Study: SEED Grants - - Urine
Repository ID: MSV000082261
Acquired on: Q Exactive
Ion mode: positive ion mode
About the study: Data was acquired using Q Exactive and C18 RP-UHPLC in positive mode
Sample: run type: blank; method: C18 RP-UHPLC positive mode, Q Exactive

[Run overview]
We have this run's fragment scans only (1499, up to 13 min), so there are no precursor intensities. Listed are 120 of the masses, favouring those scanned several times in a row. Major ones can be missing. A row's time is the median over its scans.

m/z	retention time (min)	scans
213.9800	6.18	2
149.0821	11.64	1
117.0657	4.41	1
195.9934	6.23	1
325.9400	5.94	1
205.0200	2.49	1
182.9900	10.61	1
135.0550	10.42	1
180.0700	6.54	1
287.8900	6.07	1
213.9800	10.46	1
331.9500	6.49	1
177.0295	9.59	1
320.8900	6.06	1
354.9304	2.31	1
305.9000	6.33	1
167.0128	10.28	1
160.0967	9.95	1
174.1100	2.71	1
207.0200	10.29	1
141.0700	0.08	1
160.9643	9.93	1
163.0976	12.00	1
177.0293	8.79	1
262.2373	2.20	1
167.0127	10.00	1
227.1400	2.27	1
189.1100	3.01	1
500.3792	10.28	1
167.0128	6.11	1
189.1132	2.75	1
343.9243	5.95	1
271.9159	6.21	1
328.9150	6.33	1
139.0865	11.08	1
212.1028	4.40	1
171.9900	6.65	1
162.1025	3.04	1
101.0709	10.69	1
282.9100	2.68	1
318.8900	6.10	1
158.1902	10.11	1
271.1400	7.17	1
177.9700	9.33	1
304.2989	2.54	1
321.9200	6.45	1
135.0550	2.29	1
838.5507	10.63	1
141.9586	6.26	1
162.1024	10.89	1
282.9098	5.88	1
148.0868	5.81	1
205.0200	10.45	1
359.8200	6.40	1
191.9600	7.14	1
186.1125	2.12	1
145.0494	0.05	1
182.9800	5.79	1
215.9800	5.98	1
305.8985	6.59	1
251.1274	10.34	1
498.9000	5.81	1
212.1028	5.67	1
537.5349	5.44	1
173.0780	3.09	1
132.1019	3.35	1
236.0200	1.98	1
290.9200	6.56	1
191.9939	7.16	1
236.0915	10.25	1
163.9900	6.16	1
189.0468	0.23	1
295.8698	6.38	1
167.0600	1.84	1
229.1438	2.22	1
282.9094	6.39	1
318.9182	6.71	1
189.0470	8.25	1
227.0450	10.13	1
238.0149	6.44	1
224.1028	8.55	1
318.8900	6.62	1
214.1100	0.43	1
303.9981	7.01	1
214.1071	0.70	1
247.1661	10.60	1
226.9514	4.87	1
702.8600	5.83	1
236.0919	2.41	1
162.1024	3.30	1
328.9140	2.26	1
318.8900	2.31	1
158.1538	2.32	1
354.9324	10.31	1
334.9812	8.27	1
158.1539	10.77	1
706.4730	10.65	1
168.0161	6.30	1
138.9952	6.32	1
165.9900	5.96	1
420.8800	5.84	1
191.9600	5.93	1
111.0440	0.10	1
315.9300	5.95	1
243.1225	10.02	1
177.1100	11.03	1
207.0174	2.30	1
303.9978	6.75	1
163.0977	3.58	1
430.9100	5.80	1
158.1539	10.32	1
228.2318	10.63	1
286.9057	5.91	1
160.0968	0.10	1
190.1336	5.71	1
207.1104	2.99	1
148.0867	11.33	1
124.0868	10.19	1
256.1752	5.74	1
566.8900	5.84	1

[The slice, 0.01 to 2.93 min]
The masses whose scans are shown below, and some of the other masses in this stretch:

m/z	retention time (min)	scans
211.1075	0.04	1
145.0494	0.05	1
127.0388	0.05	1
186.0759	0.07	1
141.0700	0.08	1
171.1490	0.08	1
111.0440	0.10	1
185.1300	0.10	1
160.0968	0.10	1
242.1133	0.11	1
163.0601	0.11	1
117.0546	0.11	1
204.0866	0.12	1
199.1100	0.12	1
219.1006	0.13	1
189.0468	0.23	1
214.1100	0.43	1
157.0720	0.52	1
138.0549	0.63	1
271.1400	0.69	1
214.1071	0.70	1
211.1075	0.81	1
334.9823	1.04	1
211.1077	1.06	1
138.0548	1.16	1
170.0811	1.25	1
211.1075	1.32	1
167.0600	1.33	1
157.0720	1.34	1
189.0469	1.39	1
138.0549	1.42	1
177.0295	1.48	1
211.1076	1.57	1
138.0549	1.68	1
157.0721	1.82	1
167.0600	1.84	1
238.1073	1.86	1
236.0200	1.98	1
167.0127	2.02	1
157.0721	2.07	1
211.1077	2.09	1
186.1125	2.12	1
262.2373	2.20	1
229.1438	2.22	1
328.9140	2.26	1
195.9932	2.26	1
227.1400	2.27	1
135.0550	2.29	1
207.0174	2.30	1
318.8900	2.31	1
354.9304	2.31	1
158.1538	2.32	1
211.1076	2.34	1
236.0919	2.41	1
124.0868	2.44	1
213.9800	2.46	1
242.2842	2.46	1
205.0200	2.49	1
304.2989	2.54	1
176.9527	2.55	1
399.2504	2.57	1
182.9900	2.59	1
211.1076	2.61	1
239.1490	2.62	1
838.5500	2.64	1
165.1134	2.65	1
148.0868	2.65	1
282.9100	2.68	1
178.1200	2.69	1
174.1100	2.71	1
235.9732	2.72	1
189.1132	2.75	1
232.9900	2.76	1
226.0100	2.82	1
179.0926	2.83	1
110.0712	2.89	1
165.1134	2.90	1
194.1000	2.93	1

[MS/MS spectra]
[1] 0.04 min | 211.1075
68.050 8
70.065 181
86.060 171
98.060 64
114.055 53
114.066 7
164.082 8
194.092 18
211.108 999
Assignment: Ion C10H15N2O3+, likely [M+H]+ of C10H14N2O3; structure open. Likely class: Carboxylic acids and derivatives.
Ranked candidates for C10H14N2O3 [M+H]+:
  Cyclic-Pro-hyp, O=C1C2CC(O)CN2C(=O)C2CCCN12 0.38
  something else 0.62
Fragment ions:
  m/z 211.108 C10H15N2O3+ (precursor)
  m/z 114.055 C5H8NO2+ (C5H7NO lost)
  m/z 98.060 C5H8NO+
  m/z 86.060 C4H8NO+
  m/z 70.065 C4H8N+
  m/z 68.050 C4H6N+

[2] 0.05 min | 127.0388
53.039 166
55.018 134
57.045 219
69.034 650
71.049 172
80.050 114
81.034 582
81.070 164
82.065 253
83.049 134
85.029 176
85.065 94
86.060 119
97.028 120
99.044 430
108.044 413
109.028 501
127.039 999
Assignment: The ion is C6H7O3+.
Fragment ions:
  m/z 127.039 C6H7O3+ (precursor)
  m/z 109.028 C6H5O2+ (H2O lost)
  m/z 99.044 C5H7O2+ (CO lost)
  m/z 97.028 C5H5O2+ (CH2O lost)
  m/z 85.029 C4H5O2+ (C2H2O lost)
  m/z 83.049 C5H7O+ (CO2 lost)
  m/z 81.034 C5H5O+ (CH2O2 lost)
  m/z 71.049 C4H7O+ (C2O2 lost)
  m/z 69.034 C4H5O+ (C2H2O2 lost)
  m/z 55.018 C3H3O+ (C3H4O2 lost)
  m/z 53.039 C4H5+ (C2H2O3 lost)

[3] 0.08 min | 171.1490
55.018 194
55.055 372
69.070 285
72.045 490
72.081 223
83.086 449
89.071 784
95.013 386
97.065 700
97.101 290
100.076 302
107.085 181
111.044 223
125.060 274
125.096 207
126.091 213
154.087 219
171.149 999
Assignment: Ion C9H19N2O+, likely [M+H]+ of C9H18N2O; structure open.
Fragment ions:
  m/z 171.149 C9H19N2O+ (precursor)
  m/z 126.091 C7H12NO+ (C2H7N lost)
  m/z 125.096 C8H13O+ (CH6N2 lost)
  m/z 107.085 C8H11+
  m/z 100.076 C5H10NO+ (C4H9N lost)
  m/z 97.101 C7H13+ (C2H6N2O lost)
  m/z 97.065 C6H9O+ (C3H10N2 lost)
  m/z 89.071 C3H9N2O+ (C6H10 lost)
  m/z 83.086 C6H11+ (C3H8N2O lost)
  m/z 72.081 C4H10N+ (C5H9NO lost)
  m/z 72.045 C3H6NO+ (C6H13N lost)
  m/z 69.070 C5H9+
  m/z 55.055 C4H7+
  m/z 55.018 C3H3O+

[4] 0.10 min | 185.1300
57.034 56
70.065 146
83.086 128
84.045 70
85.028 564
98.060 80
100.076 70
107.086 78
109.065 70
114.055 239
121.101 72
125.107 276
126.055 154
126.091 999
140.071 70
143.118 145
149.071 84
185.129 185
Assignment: Ion C9H17N2O2+, likely [M+H]+ of C9H16N2O2; structure open.
Fragment ions:
  m/z 185.129 C9H17N2O2+ (precursor)
  m/z 143.118 C7H15N2O+ (C2H2O lost)
  m/z 140.071 C7H10NO2+ (C2H7N lost)
  m/z 126.091 C7H12NO+ (C2H5NO lost)
  m/z 126.055 C6H8NO2+ (C3H9N lost)
  m/z 125.107 C7H13N2+ (C2H4O2 lost)
  m/z 114.055 C5H8NO2+ (C4H9N lost)
  m/z 109.065 C7H9O+ (C2H8N2O lost)
  m/z 107.086 C8H11+ (CH6N2O2 lost)
  m/z 100.076 C5H10NO+ (C4H7NO lost)
  m/z 98.060 C5H8NO+ (C4H9NO lost)
  m/z 85.028 C4H5O2+
  m/z 84.045 C4H6NO+
  m/z 83.086 C6H11+
  m/z 70.065 C4H8N+
  m/z 57.034 C3H5O+

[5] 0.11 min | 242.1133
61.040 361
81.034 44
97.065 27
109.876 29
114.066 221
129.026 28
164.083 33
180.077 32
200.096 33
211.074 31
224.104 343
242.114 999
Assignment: The ion is C10H16N3O4+.
Fragment ions:
  m/z 242.114 C10H16N3O4+ (precursor)
  m/z 180.077 C8H10N3O2+ (C2H6O2 lost)
  m/z 164.083 C8H10N3O+ (C2H6O3 lost)
  m/z 114.066 C4H8N3O+
  m/z 97.065 C6H9O+
  m/z 81.034 C5H5O+

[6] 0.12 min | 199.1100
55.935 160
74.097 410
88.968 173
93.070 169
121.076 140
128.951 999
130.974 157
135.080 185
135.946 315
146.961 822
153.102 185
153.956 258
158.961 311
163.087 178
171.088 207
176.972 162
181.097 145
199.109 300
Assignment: Low-mass fragments fit 135.080 C9H11O+, 121.076 C7H9N2+, 93.070 C7H9+, 74.097 C4H12N+. No formula scored well. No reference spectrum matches.

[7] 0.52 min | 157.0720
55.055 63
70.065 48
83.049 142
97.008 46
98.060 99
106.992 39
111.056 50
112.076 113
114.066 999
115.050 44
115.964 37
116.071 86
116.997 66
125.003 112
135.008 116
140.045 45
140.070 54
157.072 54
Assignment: Ion C5H9N4O2+, likely [M+H]+ of C5H8N4O2; structure open.
Fragment ions:
  m/z 157.072 C5H9N4O2+ (precursor)
  m/z 140.045 C5H6N3O2+ (NH3 lost)
  m/z 115.050 C4H7N2O2+ (CH2N2 lost)
  m/z 114.066 C4H8N3O+ (HNCO lost)
  m/z 70.065 C4H8N+ (CHN3O2 lost)

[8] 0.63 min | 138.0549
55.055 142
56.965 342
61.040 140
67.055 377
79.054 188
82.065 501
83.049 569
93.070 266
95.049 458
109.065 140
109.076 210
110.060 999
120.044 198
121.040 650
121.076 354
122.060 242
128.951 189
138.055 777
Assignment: The ion is C7H8NO2+.
Fragment ions:
  m/z 138.055 C7H8NO2+ (precursor)
  m/z 120.044 C7H6NO+ (H2O lost)
  m/z 110.060 C6H8NO+ (CO lost)
  m/z 95.049 C6H7O+ (HNCO lost)
  m/z 83.049 C5H7O+ (C2HNO lost)
  m/z 82.065 C5H8N+ (C2O2 lost)
  m/z 79.054 C6H7+ (CHNO2 lost)
  m/z 67.055 C5H7+ (C2HNO2 lost)
  m/z 55.055 C4H7+ (C3HNO2 lost)

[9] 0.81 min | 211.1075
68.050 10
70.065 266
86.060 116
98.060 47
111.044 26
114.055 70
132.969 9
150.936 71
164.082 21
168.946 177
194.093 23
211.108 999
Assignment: Ion C10H15N2O3+, likely [M+H]+ of C10H14N2O3; structure open. Likely class: Carboxylic acids and derivatives.
Ranked candidates for C10H14N2O3 [M+H]+:
  Cyclic-Pro-hyp, O=C1C2CC(O)CN2C(=O)C2CCCN12 0.37
  something else 0.63
Fragment ions:
  m/z 211.108 C10H15N2O3+ (precursor)
  m/z 114.055 C5H8NO2+ (C5H7NO lost)
  m/z 111.044 C6H7O2+
  m/z 98.060 C5H8NO+
  m/z 86.060 C4H8NO+
  m/z 70.065 C4H8N+

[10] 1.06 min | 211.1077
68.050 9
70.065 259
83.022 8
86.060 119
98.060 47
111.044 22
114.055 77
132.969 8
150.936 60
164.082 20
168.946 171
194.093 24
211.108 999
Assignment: Ion C10H15N2O3+, likely [M+H]+ of C10H14N2O3; structure open. Likely class: Carboxylic acids and derivatives.
Ranked candidates for C10H14N2O3 [M+H]+:
  Cyclic-Pro-hyp, O=C1C2CC(O)CN2C(=O)C2CCCN12 0.37
  something else 0.63
Fragment ions:
  m/z 211.108 C10H15N2O3+ (precursor)
  m/z 114.055 C5H8NO2+ (C5H7NO lost)
  m/z 111.044 C6H7O2+
  m/z 98.060 C5H8NO+
  m/z 86.060 C4H8NO+
  m/z 70.065 C4H8N+

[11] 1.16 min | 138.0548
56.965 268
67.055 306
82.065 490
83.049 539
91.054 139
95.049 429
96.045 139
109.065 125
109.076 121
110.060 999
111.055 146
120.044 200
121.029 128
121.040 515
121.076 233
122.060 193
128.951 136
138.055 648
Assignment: The ion is C7H8NO2+.
Fragment ions:
  m/z 138.055 C7H8NO2+ (precursor)
  m/z 121.029 C7H5O2+ (NH3 lost)
  m/z 120.044 C7H6NO+ (H2O lost)
  m/z 110.060 C6H8NO+ (CO lost)
  m/z 96.045 C5H6NO+ (C2H2O lost)
  m/z 95.049 C6H7O+ (HNCO lost)
  m/z 83.049 C5H7O+ (C2HNO lost)
  m/z 82.065 C5H8N+ (C2O2 lost)
  m/z 67.055 C5H7+ (C2HNO2 lost)

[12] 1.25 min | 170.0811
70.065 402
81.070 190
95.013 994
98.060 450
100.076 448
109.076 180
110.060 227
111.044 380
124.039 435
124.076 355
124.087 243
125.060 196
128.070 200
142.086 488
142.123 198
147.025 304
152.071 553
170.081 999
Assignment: The ion is C8H12NO3+.
Fragment ions:
  m/z 170.081 C8H12NO3+ (precursor)
  m/z 152.071 C8H10NO2+ (H2O lost)
  m/z 142.086 C7H12NO2+ (CO lost)
  m/z 128.070 C6H10NO2+ (C2H2O lost)
  m/z 125.060 C7H9O2+ (CH3NO lost)
  m/z 124.076 C7H10NO+ (CH2O2 lost)
  m/z 124.039 C6H6NO2+ (C2H6O lost)
  m/z 111.044 C6H7O2+ (C2H5NO lost)
  m/z 110.060 C6H8NO+ (C2H4O2 lost)
  m/z 100.076 C5H10NO+ (C3H2O2 lost)
  m/z 98.060 C5H8NO+ (C3H4O2 lost)
  m/z 95.013 C5H3O2+ (C3H9NO lost)
  m/z 81.070 C6H9+ (C2H3NO3 lost)
  m/z 70.065 C4H8N+

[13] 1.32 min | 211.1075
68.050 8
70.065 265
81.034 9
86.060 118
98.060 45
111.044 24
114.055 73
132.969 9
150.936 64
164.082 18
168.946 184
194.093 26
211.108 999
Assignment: Ion C10H15N2O3+, likely [M+H]+ of C10H14N2O3; structure open. Likely class: Carboxylic acids and derivatives.
Ranked candidates for C10H14N2O3 [M+H]+:
  Cyclic-Pro-hyp, O=C1C2CC(O)CN2C(=O)C2CCCN12 0.37
  something else 0.63
Fragment ions:
  m/z 211.108 C10H15N2O3+ (precursor)
  m/z 114.055 C5H8NO2+ (C5H7NO lost)
  m/z 111.044 C6H7O2+
  m/z 98.060 C5H8NO+
  m/z 86.060 C4H8NO+
  m/z 70.065 C4H8N+

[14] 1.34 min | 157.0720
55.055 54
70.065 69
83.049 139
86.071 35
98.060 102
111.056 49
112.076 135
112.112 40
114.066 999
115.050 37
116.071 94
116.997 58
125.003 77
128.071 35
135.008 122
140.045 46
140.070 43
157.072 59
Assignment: Ion C5H9N4O2+, likely [M+H]+ of C5H8N4O2; structure open.
Fragment ions:
  m/z 157.072 C5H9N4O2+ (precursor)
  m/z 140.045 C5H6N3O2+ (NH3 lost)
  m/z 114.066 C4H8N3O+ (HNCO lost)
  m/z 70.065 C4H8N+ (CHN3O2 lost)

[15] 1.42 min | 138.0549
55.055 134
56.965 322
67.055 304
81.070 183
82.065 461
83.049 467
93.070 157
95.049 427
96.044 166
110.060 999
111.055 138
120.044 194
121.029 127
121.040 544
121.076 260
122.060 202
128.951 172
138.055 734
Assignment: The ion is C7H8NO2+.
Fragment ions:
  m/z 138.055 C7H8NO2+ (precursor)
  m/z 121.029 C7H5O2+ (NH3 lost)
  m/z 120.044 C7H6NO+ (H2O lost)
  m/z 110.060 C6H8NO+ (CO lost)
  m/z 96.044 C5H6NO+ (C2H2O lost)
  m/z 95.049 C6H7O+ (HNCO lost)
  m/z 83.049 C5H7O+ (C2HNO lost)
  m/z 82.065 C5H8N+ (C2O2 lost)
  m/z 67.055 C5H7+ (C2HNO2 lost)
  m/z 55.055 C4H7+ (C3HNO2 lost)

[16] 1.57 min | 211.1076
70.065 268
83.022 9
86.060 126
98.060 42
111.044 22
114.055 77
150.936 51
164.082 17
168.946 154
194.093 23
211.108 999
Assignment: Ion C10H15N2O3+, likely [M+H]+ of C10H14N2O3; structure open. Likely class: Carboxylic acids and derivatives.
Ranked candidates for C10H14N2O3 [M+H]+:
  Cyclic-Pro-hyp, O=C1C2CC(O)CN2C(=O)C2CCCN12 0.38
  something else 0.62
Fragment ions:
  m/z 211.108 C10H15N2O3+ (precursor)
  m/z 114.055 C5H8NO2+ (C5H7NO lost)
  m/z 111.044 C6H7O2+
  m/z 98.060 C5H8NO+
  m/z 86.060 C4H8NO+
  m/z 70.065 C4H8N+

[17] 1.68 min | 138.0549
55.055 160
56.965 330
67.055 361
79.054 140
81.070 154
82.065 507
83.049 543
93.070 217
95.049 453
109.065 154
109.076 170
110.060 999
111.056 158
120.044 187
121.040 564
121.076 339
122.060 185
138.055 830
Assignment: The ion is C7H8NO2+.
Fragment ions:
  m/z 138.055 C7H8NO2+ (precursor)
  m/z 120.044 C7H6NO+ (H2O lost)
  m/z 110.060 C6H8NO+ (CO lost)
  m/z 95.049 C6H7O+ (HNCO lost)
  m/z 83.049 C5H7O+ (C2HNO lost)
  m/z 82.065 C5H8N+ (C2O2 lost)
  m/z 79.054 C6H7+ (CHNO2 lost)
  m/z 67.055 C5H7+ (C2HNO2 lost)
  m/z 55.055 C4H7+ (C3HNO2 lost)

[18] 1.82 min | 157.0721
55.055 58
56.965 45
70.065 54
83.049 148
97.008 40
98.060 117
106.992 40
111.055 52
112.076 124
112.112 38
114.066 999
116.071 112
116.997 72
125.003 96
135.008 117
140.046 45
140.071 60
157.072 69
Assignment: Ion C5H9N4O2+, likely [M+H]+ of C5H8N4O2; structure open.
Fragment ions:
  m/z 157.072 C5H9N4O2+ (precursor)
  m/z 140.046 C5H6N3O2+ (NH3 lost)
  m/z 114.066 C4H8N3O+ (HNCO lost)
  m/z 70.065 C4H8N+ (CHN3O2 lost)

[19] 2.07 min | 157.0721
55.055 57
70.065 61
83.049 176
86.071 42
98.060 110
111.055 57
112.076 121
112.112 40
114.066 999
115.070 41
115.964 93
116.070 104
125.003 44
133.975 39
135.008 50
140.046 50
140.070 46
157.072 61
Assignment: Ion C5H9N4O2+, likely [M+H]+ of C5H8N4O2; structure open.
Fragment ions:
  m/z 157.072 C5H9N4O2+ (precursor)
  m/z 140.046 C5H6N3O2+ (NH3 lost)
  m/z 114.066 C4H8N3O+ (HNCO lost)
  m/z 86.071 C3H8N3+ (C2HNO2 lost)
  m/z 70.065 C4H8N+ (CHN3O2 lost)

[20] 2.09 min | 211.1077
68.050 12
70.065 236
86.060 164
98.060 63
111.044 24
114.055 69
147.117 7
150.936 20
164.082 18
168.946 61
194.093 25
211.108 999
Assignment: Ion C10H15N2O3+, likely [M+H]+ of C10H14N2O3; structure open.
Ranked candidates for C10H14N2O3 [M+H]+:
  Cyclic-Pro-hyp, O=C1C2CC(O)CN2C(=O)C2CCCN12 0.38
  something else 0.62
Fragment ions:
  m/z 211.108 C10H15N2O3+ (precursor)
  m/z 114.055 C5H8NO2+ (C5H7NO lost)
  m/z 111.044 C6H7O2+
  m/z 98.060 C5H8NO+
  m/z 86.060 C4H8NO+
  m/z 70.065 C4H8N+
  m/z 68.050 C4H6N+

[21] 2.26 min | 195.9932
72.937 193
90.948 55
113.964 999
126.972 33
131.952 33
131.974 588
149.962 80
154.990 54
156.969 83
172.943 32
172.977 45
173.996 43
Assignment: Likely inorganic or metal-containing ion.

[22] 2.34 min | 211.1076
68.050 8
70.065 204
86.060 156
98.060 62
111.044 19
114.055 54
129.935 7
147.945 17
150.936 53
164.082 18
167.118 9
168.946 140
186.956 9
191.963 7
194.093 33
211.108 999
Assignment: Ion C10H15N2O3+, likely [M+H]+ of C10H14N2O3; structure open. Likely class: Carboxylic acids and derivatives.
Ranked candidates for C10H14N2O3 [M+H]+:
  Cyclic-Pro-hyp, O=C1C2CC(O)CN2C(=O)C2CCCN12 0.38
  something else 0.62
Fragment ions:
  m/z 211.108 C10H15N2O3+ (precursor)
  m/z 167.118 C9H15N2O+ (CO2 lost)
  m/z 114.055 C5H8NO2+ (C5H7NO lost)
  m/z 111.044 C6H7O2+
  m/z 98.060 C5H8NO+
  m/z 86.060 C4H8NO+
  m/z 70.065 C4H8N+
  m/z 68.050 C4H6N+

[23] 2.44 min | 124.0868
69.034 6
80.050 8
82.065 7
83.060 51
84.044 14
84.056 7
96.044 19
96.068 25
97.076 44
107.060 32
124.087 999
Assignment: The ion is C6H10N3+.
Fragment ions:
  m/z 124.087 C6H10N3+ (precursor)
  m/z 107.060 C6H7N2+ (NH3 lost)
  m/z 97.076 C5H9N2+ (HCN lost)
  m/z 84.056 C3H6N3+ (C3H4 lost)
  m/z 83.060 C4H7N2+ (C2H3N lost)
  m/z 82.065 C5H8N+ (CH2N2 lost)
  m/z 80.050 C5H6N+ (CH4N2 lost)

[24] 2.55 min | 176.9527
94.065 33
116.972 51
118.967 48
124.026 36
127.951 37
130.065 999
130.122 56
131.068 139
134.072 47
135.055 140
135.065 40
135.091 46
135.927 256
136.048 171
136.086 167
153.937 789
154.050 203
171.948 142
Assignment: No formula scored well. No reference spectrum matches.

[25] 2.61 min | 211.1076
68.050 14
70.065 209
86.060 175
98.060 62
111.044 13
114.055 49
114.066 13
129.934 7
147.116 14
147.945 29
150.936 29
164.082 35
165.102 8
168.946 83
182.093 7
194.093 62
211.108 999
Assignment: Ion C10H15N2O3+, likely [M+H]+ of C10H14N2O3; structure open. Likely class: Carboxylic acids and derivatives.
Ranked candidates for C10H14N2O3 [M+H]+:
  Cyclic-Pro-hyp, O=C1C2CC(O)CN2C(=O)C2CCCN12 0.38
  something else 0.62
Fragment ions:
  m/z 211.108 C10H15N2O3+ (precursor)
  m/z 114.055 C5H8NO2+ (C5H7NO lost)
  m/z 111.044 C6H7O2+
  m/z 98.060 C5H8NO+
  m/z 86.060 C4H8NO+
  m/z 70.065 C4H8N+
  m/z 68.050 C4H6N+

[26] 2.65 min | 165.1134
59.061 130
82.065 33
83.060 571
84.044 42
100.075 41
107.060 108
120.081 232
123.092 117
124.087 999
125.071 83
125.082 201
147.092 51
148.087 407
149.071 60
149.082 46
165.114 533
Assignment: The ion is C8H13N4+.
Fragment ions:
  m/z 165.114 C8H13N4+ (precursor)
  m/z 149.082 C7H9N4+ (CH4 lost)
  m/z 148.087 C8H10N3+ (NH3 lost)
  m/z 125.082 C5H9N4+ (C3H4 lost)
  m/z 124.087 C6H10N3+ (C2H3N lost)
  m/z 123.092 C7H11N2+ (CH2N2 lost)
  m/z 107.060 C6H7N2+ (C2H6N2 lost)
  m/z 83.060 C4H7N2+ (C4H6N2 lost)
  m/z 59.061 C2H7N2+

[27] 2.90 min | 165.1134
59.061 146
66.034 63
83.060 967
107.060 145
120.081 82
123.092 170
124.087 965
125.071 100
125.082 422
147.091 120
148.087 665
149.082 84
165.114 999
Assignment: The ion is C8H13N4+.
Fragment ions:
  m/z 165.114 C8H13N4+ (precursor)
  m/z 149.082 C7H9N4+ (CH4 lost)
  m/z 148.087 C8H10N3+ (NH3 lost)
  m/z 125.082 C5H9N4+ (C3H4 lost)
  m/z 124.087 C6H10N3+ (C2H3N lost)
  m/z 123.092 C7H11N2+ (CH2N2 lost)
  m/z 107.060 C6H7N2+ (C2H6N2 lost)
  m/z 83.060 C4H7N2+ (C4H6N2 lost)
  m/z 66.034 C4H4N+ (C4H9N3 lost)
  m/z 59.061 C2H7N2+

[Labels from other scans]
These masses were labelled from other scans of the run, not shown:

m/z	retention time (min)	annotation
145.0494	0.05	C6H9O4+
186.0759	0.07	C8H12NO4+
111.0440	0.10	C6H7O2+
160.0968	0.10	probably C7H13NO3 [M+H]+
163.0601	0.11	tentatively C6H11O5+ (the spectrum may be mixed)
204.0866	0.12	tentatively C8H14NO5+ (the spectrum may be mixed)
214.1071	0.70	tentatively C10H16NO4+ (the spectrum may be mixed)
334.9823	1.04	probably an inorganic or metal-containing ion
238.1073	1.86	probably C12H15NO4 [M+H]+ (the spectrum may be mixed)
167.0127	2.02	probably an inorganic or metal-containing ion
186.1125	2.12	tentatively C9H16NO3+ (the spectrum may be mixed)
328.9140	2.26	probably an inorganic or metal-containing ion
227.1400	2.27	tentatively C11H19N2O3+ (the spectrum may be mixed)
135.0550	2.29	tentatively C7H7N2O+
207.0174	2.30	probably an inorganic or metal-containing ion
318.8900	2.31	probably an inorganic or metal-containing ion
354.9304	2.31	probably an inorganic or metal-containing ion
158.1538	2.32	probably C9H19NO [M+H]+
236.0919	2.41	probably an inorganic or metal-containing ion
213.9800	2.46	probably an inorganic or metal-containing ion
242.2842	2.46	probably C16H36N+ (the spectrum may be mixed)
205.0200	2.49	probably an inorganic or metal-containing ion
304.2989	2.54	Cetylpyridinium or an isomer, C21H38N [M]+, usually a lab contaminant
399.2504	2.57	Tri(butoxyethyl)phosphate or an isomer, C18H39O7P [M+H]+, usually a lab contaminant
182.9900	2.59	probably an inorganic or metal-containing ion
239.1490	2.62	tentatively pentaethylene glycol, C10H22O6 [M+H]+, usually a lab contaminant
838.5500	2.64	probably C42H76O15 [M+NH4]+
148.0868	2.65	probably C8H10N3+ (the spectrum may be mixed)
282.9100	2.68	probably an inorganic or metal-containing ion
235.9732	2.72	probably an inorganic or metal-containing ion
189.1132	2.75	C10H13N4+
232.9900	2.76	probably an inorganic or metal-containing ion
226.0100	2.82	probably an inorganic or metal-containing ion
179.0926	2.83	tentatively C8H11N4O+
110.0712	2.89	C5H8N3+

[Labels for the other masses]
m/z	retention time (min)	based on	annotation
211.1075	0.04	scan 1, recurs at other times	probably C10H14N2O3 [M+H]+ (perhaps background, or a peak's tail)
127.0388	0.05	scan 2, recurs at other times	C6H7O3+ (perhaps background, or a peak's tail)
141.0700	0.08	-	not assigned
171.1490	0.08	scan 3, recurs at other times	probably C9H18N2O [M+H]+ (perhaps background, or a peak's tail)
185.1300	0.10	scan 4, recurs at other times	probably C9H16N2O2 [M+H]+ (perhaps background, or a peak's tail)
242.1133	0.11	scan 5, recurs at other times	C10H16N3O4+ (perhaps background, or a peak's tail)
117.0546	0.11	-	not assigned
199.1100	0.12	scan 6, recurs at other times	not assigned (perhaps background, or a peak's tail)
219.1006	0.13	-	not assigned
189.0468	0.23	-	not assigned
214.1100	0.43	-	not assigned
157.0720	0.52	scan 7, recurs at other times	probably C5H8N4O2 [M+H]+ (perhaps background, or a peak's tail)
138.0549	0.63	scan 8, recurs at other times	C7H8NO2+ (perhaps background, or a peak's tail)
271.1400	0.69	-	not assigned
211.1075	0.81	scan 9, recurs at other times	probably C10H14N2O3 [M+H]+ (perhaps background, or a peak's tail)
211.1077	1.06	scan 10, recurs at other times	probably C10H14N2O3 [M+H]+ (perhaps background, or a peak's tail)
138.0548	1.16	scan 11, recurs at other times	C7H8NO2+ (perhaps background, or a peak's tail)
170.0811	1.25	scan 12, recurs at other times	C8H12NO3+ (perhaps background, or a peak's tail)
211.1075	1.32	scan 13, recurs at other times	probably C10H14N2O3 [M+H]+ (perhaps background, or a peak's tail)
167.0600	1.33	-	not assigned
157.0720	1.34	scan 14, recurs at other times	probably C5H8N4O2 [M+H]+ (perhaps background, or a peak's tail)
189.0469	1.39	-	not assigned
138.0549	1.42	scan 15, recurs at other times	C7H8NO2+ (perhaps background, or a peak's tail)
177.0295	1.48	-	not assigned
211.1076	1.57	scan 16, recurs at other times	probably C10H14N2O3 [M+H]+ (perhaps background, or a peak's tail)
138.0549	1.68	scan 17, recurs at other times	C7H8NO2+ (perhaps background, or a peak's tail)
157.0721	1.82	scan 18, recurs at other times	probably C5H8N4O2 [M+H]+ (perhaps background, or a peak's tail)
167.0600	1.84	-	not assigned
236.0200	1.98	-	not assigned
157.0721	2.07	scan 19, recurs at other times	probably C5H8N4O2 [M+H]+ (perhaps background, or a peak's tail)
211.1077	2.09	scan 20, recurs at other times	probably C10H14N2O3 [M+H]+ (perhaps background, or a peak's tail)
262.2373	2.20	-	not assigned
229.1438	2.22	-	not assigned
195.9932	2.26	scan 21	probably an inorganic or metal-containing ion
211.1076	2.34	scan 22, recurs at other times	probably C10H14N2O3 [M+H]+ (perhaps background, or a peak's tail)
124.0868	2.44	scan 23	C6H10N3+
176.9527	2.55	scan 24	not assigned
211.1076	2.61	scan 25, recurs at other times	probably C10H14N2O3 [M+H]+ (perhaps background, or a peak's tail)
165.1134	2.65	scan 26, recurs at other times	C8H13N4+ (perhaps background, or a peak's tail)
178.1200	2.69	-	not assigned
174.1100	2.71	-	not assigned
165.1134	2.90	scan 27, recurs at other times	C8H13N4+ (perhaps background, or a peak's tail)
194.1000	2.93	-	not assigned